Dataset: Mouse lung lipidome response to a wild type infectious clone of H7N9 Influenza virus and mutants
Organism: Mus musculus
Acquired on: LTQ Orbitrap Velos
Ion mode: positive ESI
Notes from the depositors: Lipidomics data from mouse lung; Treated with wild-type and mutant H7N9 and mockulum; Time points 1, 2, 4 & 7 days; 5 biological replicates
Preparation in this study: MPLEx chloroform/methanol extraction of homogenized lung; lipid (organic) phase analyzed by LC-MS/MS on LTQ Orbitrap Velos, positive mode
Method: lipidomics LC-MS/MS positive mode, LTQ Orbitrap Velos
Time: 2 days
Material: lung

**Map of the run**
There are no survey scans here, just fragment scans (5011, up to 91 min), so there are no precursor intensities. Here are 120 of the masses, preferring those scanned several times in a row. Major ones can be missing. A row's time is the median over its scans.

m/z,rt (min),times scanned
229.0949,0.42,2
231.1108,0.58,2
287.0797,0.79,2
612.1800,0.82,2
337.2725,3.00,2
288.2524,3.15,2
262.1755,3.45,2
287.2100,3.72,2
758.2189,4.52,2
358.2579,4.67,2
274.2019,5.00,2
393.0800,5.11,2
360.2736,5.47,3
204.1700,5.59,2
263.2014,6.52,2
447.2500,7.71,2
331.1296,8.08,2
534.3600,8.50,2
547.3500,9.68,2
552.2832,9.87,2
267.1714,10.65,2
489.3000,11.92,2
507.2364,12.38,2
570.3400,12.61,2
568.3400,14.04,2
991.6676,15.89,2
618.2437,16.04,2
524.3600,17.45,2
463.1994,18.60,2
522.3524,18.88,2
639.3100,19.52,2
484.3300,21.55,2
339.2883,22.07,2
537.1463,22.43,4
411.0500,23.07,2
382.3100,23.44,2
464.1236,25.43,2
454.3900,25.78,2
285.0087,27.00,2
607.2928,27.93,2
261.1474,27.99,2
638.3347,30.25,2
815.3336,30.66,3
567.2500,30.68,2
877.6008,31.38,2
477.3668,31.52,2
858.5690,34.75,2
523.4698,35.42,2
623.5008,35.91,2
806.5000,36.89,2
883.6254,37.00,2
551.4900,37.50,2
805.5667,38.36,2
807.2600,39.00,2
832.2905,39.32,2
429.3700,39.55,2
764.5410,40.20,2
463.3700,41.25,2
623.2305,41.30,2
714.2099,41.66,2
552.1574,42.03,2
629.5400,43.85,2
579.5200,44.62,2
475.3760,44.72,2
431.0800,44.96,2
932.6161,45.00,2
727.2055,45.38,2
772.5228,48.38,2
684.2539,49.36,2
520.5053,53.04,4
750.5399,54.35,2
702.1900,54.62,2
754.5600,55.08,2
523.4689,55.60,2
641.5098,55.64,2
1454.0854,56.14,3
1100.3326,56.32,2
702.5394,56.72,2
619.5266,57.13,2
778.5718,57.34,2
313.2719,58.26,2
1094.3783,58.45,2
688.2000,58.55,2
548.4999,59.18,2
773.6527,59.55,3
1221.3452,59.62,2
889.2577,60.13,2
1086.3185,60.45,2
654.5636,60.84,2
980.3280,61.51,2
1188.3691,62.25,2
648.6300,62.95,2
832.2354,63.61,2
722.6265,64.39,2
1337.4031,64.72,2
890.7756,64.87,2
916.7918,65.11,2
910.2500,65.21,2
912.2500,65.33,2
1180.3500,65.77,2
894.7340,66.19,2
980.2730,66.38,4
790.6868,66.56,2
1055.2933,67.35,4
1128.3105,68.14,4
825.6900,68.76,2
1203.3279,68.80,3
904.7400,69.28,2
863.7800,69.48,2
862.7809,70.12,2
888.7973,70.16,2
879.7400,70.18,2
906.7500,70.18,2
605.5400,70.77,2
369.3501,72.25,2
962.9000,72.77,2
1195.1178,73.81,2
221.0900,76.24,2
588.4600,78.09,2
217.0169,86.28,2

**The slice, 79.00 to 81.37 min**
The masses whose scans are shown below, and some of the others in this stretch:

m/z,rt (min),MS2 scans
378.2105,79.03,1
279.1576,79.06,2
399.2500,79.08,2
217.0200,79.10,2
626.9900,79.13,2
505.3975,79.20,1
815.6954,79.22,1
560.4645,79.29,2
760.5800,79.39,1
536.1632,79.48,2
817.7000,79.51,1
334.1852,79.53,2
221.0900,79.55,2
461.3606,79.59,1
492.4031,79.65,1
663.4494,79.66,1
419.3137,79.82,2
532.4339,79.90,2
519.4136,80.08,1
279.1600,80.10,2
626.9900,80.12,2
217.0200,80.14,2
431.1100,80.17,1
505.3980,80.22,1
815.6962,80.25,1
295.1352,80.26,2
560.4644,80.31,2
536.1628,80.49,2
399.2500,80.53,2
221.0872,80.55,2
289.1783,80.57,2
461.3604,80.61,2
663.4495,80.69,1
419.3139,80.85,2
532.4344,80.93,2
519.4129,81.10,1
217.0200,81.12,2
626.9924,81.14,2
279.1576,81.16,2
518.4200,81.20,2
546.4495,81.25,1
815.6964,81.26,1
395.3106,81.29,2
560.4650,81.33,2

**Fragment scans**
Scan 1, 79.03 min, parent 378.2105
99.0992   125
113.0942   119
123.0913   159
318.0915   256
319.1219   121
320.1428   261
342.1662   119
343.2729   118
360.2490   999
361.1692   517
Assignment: Small ions: 123.0913 C7H11N2+.

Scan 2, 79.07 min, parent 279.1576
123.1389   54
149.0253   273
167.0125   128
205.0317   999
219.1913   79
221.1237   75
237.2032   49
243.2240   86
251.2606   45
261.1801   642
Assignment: Tentative composition C16H23O4+. Some main peaks are unassigned, so the spectrum may be mixed.

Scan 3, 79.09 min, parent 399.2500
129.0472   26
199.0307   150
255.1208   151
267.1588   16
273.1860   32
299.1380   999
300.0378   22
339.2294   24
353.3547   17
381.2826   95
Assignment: The ion is C18H40O7P+. This scan alone may not settle the call. Some main peaks are unassigned, so the spectrum may be mixed.

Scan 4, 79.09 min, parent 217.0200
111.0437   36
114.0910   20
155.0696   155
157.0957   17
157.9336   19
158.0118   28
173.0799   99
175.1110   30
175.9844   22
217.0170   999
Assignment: No annotation.

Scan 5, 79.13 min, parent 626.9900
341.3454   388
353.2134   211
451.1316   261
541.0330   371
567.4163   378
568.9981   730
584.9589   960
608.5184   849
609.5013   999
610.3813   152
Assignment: Likely inorganic or metal-containing ion. This scan alone may not settle the call.

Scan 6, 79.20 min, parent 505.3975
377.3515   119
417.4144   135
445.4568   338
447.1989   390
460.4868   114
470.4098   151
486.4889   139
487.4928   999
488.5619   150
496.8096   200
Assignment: Tentative composition C30H53N2O4+. This scan alone may not settle the call. Some main peaks are unassigned, so the spectrum may be mixed.

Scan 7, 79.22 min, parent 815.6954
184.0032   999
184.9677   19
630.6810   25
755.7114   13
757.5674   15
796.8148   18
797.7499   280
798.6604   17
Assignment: Tentative composition C47H96N2O6P+.

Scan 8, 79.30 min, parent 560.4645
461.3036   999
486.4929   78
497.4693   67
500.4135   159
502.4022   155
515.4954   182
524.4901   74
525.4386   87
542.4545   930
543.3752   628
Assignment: Tentative composition C35H62NO4+.

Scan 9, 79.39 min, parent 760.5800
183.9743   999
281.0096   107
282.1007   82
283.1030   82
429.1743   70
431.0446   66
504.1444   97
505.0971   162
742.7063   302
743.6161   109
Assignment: Tentative composition C42H83NO8P+. Some main peaks are unassigned, so the spectrum may be mixed.

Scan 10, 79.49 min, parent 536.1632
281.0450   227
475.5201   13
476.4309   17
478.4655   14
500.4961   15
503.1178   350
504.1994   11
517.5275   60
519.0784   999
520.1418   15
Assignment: Likely siloxane background ion. This scan alone may not settle the call.

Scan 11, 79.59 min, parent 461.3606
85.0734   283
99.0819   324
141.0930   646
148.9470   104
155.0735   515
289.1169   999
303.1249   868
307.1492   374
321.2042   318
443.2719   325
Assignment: The ion is C29H49O4+. This scan alone may not settle the call. Some main peaks are unassigned, so the spectrum may be mixed.

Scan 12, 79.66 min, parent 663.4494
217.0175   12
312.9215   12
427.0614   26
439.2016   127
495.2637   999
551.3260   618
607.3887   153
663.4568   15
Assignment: [M+H]+ of C42H63O4P, probably Tris(2,4-di-tert-butylphenyl)phosphate, CC(C)(C)c1ccc(OP(=O)(Oc2ccc(C(C)(C)C)cc2C(C)(C)C)Oc2ccc(C(C)(C)C)cc2C(C)(C)C)c(C(C)(C)C)c1.
Peak assignments: m/z 439.2016 C26H32O4P+ | m/z 495.2637 C30H40O4P+ (loss of C12H24) | m/z 551.3260 C34H48O4P+ (loss of C8H16) | m/z 607.3887 C38H56O4P+ (loss of C4H8) | m/z 663.4568 C42H64O4P+ precursor
Ranked candidates for C42H63O4P [M+H]+: Tris(2,4-di-tert-butylphenyl)phosphate, CC(C)(C)c1ccc(OP(=O)(Oc2ccc(C(C)(C)C)cc2C(C)(C)C)Oc2ccc(C(C)(C)C)cc2C(C)(C)C)c(C(C)(C)C)c1 (0.80) | tris(3,5-ditert-butylphenyl) phosphate, CC(C)(C)c1cc(OP(=O)(Oc2cc(C(C)(C)C)cc(C(C)(C)C)c2)Oc2cc(C(C)(C)C)cc(C(C)(C)C)c2)cc(C(C)(C)C)c1 (0.04) | other (0.16)

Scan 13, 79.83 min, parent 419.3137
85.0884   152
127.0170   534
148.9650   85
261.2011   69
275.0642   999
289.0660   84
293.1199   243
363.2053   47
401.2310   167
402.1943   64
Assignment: Tentative composition C26H43O4+. This scan alone may not settle the call. Some main peaks are unassigned, so the spectrum may be mixed.

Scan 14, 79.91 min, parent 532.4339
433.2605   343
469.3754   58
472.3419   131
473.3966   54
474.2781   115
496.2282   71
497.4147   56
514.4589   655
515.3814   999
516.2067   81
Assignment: Tentative composition C33H58NO4+. This scan alone may not settle the call. Some main peaks are unassigned, so the spectrum may be mixed.

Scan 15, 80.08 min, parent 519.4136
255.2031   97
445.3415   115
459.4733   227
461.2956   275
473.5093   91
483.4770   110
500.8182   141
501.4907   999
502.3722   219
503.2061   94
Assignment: Tentative composition C31H55N2O4+. This scan alone may not settle the call. Some main peaks are unassigned, so the spectrum may be mixed.

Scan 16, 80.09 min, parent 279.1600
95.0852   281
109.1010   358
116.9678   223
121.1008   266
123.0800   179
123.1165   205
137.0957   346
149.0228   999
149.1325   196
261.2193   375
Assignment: Small ions: 149.1325 C11H17+, 137.0957 C9H13O+, 123.1165 C9H15+, 121.1008 C9H13+, 109.1010 C8H13+, 95.0852 C7H11+.

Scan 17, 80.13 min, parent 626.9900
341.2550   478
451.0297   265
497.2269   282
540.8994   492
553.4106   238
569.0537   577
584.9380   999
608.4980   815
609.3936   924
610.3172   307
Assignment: Likely inorganic or metal-containing ion. This scan alone may not settle the call.

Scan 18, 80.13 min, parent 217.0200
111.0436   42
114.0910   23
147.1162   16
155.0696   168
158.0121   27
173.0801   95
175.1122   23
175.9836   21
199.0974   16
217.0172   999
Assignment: Unknown.

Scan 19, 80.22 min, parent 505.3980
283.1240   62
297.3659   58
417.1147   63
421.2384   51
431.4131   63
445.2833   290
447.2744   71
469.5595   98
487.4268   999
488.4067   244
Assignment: Tentative composition C30H53N2O4+. This scan alone may not settle the call. Some main peaks are unassigned, so the spectrum may be mixed.

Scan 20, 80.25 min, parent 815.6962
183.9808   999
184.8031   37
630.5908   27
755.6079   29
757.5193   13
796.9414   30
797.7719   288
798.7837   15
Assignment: Tentative composition C47H96N2O6P+. This scan alone may not settle the call.

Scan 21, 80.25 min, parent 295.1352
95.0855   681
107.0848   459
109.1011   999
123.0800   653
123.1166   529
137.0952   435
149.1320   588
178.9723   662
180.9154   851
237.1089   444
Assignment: Small ions: 149.1320 C11H17+, 123.1166 C9H15+, 123.0800 C8H11O+, 109.1011 C8H13+, 107.0848 C8H11+, 95.0855 C7H11+.

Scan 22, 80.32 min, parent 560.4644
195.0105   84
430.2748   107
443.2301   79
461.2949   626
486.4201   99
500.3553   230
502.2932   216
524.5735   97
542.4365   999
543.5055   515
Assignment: Tentative composition C35H62NO4+. This scan alone may not settle the call.

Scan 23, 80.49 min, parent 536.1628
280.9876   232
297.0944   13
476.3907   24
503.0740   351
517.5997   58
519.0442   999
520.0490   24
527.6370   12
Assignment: Likely siloxane background ion. This scan alone may not settle the call.

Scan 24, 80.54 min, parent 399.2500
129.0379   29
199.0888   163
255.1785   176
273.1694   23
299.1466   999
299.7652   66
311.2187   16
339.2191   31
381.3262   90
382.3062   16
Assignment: The ion is C18H40O7P+. This scan alone may not settle the call. Some main peaks are unassigned, so the spectrum may be mixed.

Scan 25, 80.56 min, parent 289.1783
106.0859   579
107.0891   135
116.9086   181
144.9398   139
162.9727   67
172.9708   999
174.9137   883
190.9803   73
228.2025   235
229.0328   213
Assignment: Tentative composition C18H25O3+. This spectrum alone may not be enough to confirm it. Some main peaks are unassigned, so the spectrum may be mixed.

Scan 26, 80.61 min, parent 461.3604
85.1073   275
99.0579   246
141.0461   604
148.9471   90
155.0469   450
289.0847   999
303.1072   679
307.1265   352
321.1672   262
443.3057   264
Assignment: The ion is C29H49O4+. This scan alone may not settle the call. Some main peaks are unassigned, so the spectrum may be mixed.

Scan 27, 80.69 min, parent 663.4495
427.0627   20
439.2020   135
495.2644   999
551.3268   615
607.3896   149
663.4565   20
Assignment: [M+H]+ of C42H63O4P, probably Tris(2,4-di-tert-butylphenyl)phosphate, CC(C)(C)c1ccc(OP(=O)(Oc2ccc(C(C)(C)C)cc2C(C)(C)C)Oc2ccc(C(C)(C)C)cc2C(C)(C)C)c(C(C)(C)C)c1.
Peak assignments: m/z 439.2020 C26H32O4P+ | m/z 495.2644 C30H40O4P+ (loss of C12H24) | m/z 551.3268 C34H48O4P+ (loss of C8H16) | m/z 607.3896 C38H56O4P+ (loss of C4H8) | m/z 663.4565 C42H64O4P+ precursor
Ranked candidates for C42H63O4P [M+H]+: Tris(2,4-di-tert-butylphenyl)phosphate, CC(C)(C)c1ccc(OP(=O)(Oc2ccc(C(C)(C)C)cc2C(C)(C)C)Oc2ccc(C(C)(C)C)cc2C(C)(C)C)c(C(C)(C)C)c1 (0.80) | tris(3,5-ditert-butylphenyl) phosphate, CC(C)(C)c1cc(OP(=O)(Oc2cc(C(C)(C)C)cc(C(C)(C)C)c2)Oc2cc(C(C)(C)C)cc(C(C)(C)C)c2)cc(C(C)(C)C)c1 (0.04) | other (0.16)

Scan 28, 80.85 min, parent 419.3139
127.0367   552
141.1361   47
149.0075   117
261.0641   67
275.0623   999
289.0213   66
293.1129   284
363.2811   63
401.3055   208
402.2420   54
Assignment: Tentative composition C26H43O4+. Some main peaks are unassigned, so the spectrum may be mixed.

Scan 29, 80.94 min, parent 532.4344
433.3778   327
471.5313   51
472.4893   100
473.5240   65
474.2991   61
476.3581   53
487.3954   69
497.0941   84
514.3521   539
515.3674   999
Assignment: Tentative composition C33H58NO4+. This scan alone may not settle the call. Some main peaks are unassigned, so the spectrum may be mixed.

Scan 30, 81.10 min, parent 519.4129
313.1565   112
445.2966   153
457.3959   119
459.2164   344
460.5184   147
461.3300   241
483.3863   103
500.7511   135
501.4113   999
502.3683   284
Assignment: Tentative composition C31H55N2O4+. Some main peaks are unassigned, so the spectrum may be mixed.

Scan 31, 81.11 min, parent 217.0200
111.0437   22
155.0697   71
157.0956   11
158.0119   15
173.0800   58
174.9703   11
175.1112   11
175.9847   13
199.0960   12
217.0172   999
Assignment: Unassigned.

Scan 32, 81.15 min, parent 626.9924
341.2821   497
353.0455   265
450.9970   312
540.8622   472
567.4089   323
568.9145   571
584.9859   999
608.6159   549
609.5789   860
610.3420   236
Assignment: Likely inorganic or metal-containing ion. This scan alone may not settle the call.

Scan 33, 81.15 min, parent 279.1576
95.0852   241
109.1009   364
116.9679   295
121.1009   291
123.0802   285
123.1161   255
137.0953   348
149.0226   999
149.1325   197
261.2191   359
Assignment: The ion is C16H23O4+.
Peak assignments: m/z 95.0852 C7H11+ (loss of C9H12O4) | m/z 109.1009 C8H13+ (loss of C8H10O4) | m/z 121.1009 C9H13+ (loss of C7H10O4) | m/z 123.0802 C8H11O+ (loss of C8H12O3) | m/z 123.1161 C9H15+ (loss of C7H8O4) | m/z 137.0953 C9H13O+ (loss of C7H10O3) | m/z 149.0226 C8H5O3+ (loss of C8H18O) | m/z 149.1325 C11H17+ (loss of C5H6O4)

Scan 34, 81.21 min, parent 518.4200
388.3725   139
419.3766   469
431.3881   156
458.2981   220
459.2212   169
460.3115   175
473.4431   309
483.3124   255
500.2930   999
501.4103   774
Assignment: Tentative composition C32H56NO4+. This scan alone may not settle the call. Some main peaks are unassigned, so the spectrum may be mixed.

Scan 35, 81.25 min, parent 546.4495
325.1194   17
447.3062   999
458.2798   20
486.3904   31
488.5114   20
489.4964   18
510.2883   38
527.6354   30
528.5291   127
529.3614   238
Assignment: Tentative composition C34H60NO4+. This scan alone may not settle the call. Some main peaks are unassigned, so the spectrum may be mixed.

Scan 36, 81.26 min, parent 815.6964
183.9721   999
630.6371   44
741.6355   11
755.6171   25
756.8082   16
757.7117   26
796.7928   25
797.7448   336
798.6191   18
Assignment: Tentative composition C47H96N2O6P+. Some main peaks are unassigned, so the spectrum may be mixed.

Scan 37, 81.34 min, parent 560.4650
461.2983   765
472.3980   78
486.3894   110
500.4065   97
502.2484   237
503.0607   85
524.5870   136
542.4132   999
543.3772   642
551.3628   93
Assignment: Tentative composition C35H62NO4+. This scan alone may not settle the call. Some main peaks are unassigned, so the spectrum may be mixed.

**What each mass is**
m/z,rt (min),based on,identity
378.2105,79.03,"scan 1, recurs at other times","no label (perhaps background, or a peak's tail)"
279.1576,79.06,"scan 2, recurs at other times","tentatively C16H23O4+ (the spectrum may be mixed) (perhaps background, or a peak's tail)"
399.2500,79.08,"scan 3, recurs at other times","probably C18H40O7P+ (the spectrum may be mixed) (perhaps background, or a peak's tail)"
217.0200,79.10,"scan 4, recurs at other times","no label (perhaps background, or a peak's tail)"
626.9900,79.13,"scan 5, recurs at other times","probably an inorganic or metal-containing ion (perhaps background, or a peak's tail)"
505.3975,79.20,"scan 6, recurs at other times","tentatively C30H53N2O4+ (the spectrum may be mixed) (perhaps background, or a peak's tail)"
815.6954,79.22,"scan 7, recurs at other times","tentatively C47H96N2O6P+ (perhaps background, or a peak's tail)"
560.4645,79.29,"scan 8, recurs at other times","tentatively C35H62NO4+ (perhaps background, or a peak's tail)"
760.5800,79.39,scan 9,tentatively C42H83NO8P+ (the spectrum may be mixed)
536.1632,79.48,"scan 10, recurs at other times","probably a siloxane background ion (perhaps background, or a peak's tail)"
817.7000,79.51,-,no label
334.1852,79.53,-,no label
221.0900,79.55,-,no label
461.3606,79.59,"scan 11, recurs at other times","probably C29H49O4+ (the spectrum may be mixed) (perhaps background, or a peak's tail)"
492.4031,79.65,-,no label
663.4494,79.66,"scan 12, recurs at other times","likely Tris(2,4-di-tert-butylphenyl)phosphate, C42H63O4P [M+H]+, usually a lab contaminant (perhaps background, or a peak's tail)"
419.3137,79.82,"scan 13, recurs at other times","tentatively C26H43O4+ (the spectrum may be mixed) (perhaps background, or a peak's tail)"
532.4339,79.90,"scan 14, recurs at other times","tentatively C33H58NO4+ (the spectrum may be mixed) (perhaps background, or a peak's tail)"
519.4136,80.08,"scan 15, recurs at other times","tentatively C31H55N2O4+ (the spectrum may be mixed) (perhaps background, or a peak's tail)"
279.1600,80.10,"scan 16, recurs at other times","no label (perhaps background, or a peak's tail)"
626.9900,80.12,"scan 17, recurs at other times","probably an inorganic or metal-containing ion (perhaps background, or a peak's tail)"
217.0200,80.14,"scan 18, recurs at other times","no label (perhaps background, or a peak's tail)"
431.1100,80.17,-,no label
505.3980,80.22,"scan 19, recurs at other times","tentatively C30H53N2O4+ (the spectrum may be mixed) (perhaps background, or a peak's tail)"
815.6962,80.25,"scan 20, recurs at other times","tentatively C47H96N2O6P+ (perhaps background, or a peak's tail)"
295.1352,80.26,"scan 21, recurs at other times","no label (perhaps background, or a peak's tail)"
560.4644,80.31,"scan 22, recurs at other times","tentatively C35H62NO4+ (perhaps background, or a peak's tail)"
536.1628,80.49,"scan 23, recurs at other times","probably a siloxane background ion (perhaps background, or a peak's tail)"
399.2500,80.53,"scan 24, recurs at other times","probably C18H40O7P+ (the spectrum may be mixed) (perhaps background, or a peak's tail)"
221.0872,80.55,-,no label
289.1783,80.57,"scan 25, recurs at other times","tentatively C18H25O3+ (the spectrum may be mixed) (perhaps background, or a peak's tail)"
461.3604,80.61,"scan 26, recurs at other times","probably C29H49O4+ (the spectrum may be mixed) (perhaps background, or a peak's tail)"
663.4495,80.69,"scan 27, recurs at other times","likely Tris(2,4-di-tert-butylphenyl)phosphate, C42H63O4P [M+H]+, usually a lab contaminant (perhaps background, or a peak's tail)"
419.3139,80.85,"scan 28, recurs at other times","tentatively C26H43O4+ (the spectrum may be mixed) (perhaps background, or a peak's tail)"
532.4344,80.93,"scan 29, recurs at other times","tentatively C33H58NO4+ (the spectrum may be mixed) (perhaps background, or a peak's tail)"
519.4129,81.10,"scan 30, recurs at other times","tentatively C31H55N2O4+ (the spectrum may be mixed) (perhaps background, or a peak's tail)"
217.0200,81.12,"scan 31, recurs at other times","no label (perhaps background, or a peak's tail)"
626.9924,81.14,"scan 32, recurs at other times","probably an inorganic or metal-containing ion (perhaps background, or a peak's tail)"
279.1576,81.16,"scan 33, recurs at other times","C16H23O4+ (perhaps background, or a peak's tail)"
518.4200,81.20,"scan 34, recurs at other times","tentatively C32H56NO4+ (the spectrum may be mixed) (perhaps background, or a peak's tail)"
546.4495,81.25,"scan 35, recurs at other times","tentatively C34H60NO4+ (the spectrum may be mixed) (perhaps background, or a peak's tail)"
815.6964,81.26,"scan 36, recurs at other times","tentatively C47H96N2O6P+ (the spectrum may be mixed) (perhaps background, or a peak's tail)"
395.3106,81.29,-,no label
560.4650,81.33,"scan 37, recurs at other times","tentatively C35H62NO4+ (the spectrum may be mixed) (perhaps background, or a peak's tail)"